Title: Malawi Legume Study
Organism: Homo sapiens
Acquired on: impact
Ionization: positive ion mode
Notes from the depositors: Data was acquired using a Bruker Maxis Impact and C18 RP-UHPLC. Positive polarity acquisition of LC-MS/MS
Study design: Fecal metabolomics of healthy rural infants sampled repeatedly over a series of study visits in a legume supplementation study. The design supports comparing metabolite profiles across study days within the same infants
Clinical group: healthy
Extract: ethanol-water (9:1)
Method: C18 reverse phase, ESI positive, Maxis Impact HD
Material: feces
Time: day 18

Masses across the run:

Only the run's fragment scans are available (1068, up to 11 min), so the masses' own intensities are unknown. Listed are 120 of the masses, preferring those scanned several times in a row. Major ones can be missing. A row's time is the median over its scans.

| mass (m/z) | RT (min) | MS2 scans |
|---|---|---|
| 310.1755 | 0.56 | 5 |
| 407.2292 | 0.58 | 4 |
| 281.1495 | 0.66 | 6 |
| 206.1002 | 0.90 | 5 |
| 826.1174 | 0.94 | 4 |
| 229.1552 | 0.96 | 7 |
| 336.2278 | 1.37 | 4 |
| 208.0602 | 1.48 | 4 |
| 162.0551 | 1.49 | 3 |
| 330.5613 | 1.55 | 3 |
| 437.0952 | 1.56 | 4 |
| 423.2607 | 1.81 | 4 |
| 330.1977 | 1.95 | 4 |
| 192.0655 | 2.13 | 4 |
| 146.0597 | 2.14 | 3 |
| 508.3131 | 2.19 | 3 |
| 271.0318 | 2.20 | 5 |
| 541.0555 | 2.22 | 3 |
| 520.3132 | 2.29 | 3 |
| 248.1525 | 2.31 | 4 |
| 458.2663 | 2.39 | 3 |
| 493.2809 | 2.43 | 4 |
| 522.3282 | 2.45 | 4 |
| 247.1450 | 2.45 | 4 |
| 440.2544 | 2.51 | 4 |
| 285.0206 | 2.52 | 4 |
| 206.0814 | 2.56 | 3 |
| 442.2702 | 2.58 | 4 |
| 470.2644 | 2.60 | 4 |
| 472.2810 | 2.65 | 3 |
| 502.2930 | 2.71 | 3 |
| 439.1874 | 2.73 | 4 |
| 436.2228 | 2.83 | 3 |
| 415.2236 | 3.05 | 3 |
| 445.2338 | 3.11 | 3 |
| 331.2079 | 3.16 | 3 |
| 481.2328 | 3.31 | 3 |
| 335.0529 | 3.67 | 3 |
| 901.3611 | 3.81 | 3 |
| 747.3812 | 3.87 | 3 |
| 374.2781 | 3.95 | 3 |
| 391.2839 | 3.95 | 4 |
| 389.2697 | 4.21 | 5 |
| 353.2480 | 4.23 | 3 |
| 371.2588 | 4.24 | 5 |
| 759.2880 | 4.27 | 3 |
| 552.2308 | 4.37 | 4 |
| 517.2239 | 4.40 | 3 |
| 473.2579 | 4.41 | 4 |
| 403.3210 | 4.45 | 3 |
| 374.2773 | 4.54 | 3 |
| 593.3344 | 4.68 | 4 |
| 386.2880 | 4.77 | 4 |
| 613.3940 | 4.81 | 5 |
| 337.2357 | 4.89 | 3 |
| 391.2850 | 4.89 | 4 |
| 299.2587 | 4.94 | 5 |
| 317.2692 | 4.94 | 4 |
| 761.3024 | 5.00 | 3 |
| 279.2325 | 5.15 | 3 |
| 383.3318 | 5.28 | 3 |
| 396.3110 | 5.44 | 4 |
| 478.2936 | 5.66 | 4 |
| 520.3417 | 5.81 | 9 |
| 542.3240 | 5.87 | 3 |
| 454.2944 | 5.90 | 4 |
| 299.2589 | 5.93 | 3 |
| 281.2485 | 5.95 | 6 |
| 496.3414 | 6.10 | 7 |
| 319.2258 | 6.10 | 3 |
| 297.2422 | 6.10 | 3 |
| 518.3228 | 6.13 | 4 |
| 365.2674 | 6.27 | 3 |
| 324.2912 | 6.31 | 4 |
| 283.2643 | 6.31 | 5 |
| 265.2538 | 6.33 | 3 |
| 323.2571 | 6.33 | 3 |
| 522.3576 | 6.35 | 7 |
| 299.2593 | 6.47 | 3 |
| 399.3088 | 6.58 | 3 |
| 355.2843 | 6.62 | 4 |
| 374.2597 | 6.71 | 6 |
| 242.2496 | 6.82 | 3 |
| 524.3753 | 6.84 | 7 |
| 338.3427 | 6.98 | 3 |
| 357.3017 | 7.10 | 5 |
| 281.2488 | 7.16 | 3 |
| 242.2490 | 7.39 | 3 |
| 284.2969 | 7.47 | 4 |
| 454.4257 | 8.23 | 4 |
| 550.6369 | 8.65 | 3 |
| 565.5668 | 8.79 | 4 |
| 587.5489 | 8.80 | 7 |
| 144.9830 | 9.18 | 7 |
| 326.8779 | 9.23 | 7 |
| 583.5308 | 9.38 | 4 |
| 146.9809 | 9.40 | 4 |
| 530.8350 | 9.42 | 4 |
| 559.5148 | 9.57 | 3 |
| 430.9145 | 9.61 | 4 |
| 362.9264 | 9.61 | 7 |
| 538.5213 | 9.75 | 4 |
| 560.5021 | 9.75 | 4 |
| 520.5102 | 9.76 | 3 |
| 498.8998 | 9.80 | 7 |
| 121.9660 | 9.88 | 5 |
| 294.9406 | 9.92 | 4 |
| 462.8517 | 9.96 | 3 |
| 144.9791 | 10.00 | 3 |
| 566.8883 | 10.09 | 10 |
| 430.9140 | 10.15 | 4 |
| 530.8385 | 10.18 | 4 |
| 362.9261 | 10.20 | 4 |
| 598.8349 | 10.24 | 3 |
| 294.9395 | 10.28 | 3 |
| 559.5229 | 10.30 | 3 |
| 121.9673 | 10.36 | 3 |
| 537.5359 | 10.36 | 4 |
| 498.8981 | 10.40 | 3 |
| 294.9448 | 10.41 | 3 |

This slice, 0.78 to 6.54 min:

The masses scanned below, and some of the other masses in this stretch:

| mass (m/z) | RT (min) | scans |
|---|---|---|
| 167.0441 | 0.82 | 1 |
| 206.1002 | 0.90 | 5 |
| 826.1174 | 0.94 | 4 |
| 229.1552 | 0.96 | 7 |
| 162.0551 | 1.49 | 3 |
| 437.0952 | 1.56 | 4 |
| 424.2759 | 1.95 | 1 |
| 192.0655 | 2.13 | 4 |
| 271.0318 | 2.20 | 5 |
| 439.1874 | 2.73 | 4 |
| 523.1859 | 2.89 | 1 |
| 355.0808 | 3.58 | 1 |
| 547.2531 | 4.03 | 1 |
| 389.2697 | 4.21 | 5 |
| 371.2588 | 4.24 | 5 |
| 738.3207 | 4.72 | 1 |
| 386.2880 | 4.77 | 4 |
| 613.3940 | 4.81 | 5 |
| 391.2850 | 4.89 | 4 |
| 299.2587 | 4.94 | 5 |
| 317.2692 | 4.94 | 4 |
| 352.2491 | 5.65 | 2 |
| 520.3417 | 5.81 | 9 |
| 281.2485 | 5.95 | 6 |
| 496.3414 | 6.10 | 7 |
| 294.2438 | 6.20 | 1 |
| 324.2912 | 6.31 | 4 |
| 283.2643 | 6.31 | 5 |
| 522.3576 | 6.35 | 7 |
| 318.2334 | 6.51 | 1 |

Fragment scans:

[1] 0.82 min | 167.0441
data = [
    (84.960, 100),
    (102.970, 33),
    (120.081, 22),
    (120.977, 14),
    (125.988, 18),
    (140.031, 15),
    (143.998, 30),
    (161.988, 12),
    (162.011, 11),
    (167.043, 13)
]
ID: Best ion formula, uncertain: C7H7N2O3+. A better scan would help confirm this. Much of the strong signal is not assigned to this ion.

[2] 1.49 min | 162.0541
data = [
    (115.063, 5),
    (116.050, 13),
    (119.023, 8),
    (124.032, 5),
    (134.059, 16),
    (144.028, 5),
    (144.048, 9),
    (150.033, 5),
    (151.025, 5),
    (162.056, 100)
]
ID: Composition C9H8NO2+; not identified further. A better scan would help confirm this.

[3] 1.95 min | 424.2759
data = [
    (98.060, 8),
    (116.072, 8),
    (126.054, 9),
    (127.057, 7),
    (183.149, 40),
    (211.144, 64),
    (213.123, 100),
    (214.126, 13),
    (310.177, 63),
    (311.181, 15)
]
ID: Fragments with one fitting formula: 116.072 C5H10NO2+. No confident formula. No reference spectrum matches.

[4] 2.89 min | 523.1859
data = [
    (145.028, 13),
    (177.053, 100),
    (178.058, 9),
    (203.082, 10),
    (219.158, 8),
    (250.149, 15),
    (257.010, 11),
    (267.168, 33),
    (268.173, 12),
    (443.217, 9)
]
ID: Best ion formula, uncertain: C25H31O12+. A better scan would help confirm this.

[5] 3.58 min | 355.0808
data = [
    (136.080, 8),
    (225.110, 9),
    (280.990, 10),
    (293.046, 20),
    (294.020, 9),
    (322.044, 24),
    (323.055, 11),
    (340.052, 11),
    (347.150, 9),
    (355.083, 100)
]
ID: Best ion formula, uncertain: C19H15O7+.

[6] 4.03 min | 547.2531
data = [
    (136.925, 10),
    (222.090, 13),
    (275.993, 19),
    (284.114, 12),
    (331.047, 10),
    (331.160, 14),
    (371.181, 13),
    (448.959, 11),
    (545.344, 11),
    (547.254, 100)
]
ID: Best ion formula, uncertain: C28H36N4NaO6+. Another ion of the same compound would help confirm this. (p = 0.87).
Peak assignments: m/z 222.090 C13H13NNaO+; m/z 371.181 C20H28NaO5+; m/z 547.254 C28H36N4NaO6+ precursor

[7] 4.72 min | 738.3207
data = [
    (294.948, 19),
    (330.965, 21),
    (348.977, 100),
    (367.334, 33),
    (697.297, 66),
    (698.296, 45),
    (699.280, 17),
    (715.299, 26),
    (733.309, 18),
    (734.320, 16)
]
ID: No confident formula. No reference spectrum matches.

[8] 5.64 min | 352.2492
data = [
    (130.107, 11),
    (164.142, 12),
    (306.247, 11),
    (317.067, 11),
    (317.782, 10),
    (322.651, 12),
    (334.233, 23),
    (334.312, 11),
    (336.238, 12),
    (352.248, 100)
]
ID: Best ion formula, uncertain: C20H34NO4+.

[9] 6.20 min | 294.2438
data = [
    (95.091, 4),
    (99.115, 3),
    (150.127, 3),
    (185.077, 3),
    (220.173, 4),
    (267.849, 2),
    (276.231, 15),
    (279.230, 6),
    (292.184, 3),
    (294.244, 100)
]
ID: Ion C18H32NO2+, likely [M+H]+ of C18H31NO2; structure open.

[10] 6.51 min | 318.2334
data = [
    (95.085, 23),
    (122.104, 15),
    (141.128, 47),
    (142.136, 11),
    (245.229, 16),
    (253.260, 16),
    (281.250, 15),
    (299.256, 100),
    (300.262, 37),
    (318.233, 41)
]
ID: Fragments with one fitting formula: 141.128 C9H17O+. No confident formula. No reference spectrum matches.

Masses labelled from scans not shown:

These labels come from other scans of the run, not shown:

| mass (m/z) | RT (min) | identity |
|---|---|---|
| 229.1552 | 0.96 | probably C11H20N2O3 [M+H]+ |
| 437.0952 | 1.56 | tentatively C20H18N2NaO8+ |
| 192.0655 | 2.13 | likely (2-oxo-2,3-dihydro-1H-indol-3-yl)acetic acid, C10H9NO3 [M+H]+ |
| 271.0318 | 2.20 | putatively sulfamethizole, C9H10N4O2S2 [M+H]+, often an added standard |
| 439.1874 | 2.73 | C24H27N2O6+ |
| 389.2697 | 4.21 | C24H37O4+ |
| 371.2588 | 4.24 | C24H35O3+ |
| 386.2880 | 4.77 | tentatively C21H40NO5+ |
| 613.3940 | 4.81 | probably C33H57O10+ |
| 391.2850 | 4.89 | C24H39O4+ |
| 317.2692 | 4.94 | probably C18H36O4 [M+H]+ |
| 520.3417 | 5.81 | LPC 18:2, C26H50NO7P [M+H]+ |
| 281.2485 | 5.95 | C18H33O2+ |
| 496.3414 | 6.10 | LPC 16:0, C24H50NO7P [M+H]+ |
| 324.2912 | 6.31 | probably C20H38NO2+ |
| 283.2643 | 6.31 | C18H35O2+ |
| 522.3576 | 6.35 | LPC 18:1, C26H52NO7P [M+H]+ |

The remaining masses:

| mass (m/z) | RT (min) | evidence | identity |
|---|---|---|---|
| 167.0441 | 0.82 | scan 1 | tentatively C7H7N2O3+ (the spectrum may be mixed) |
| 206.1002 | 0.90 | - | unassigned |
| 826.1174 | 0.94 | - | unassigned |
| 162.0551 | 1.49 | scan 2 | probably C9H8NO2+ |
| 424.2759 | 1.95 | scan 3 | unassigned |
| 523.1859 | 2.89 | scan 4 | tentatively C25H31O12+ |
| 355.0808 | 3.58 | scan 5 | tentatively C19H15O7+ |
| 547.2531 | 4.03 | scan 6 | tentatively C28H36N4NaO6+ |
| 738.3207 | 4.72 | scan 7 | unassigned |
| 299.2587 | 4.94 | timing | probably [M+H-H2O]+ of the molecule that gives 317.2692 (C18H36O4) |
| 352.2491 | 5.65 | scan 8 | tentatively C20H34NO4+ |
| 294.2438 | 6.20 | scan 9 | probably C18H31NO2 [M+H]+ |
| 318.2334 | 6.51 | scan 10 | unassigned |

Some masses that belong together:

- At 4.94 min, 2 masses probably come from one molecule, C18H36O4: 317.2692 [M+H]+ and 299.2587 [M+H-H2O]+.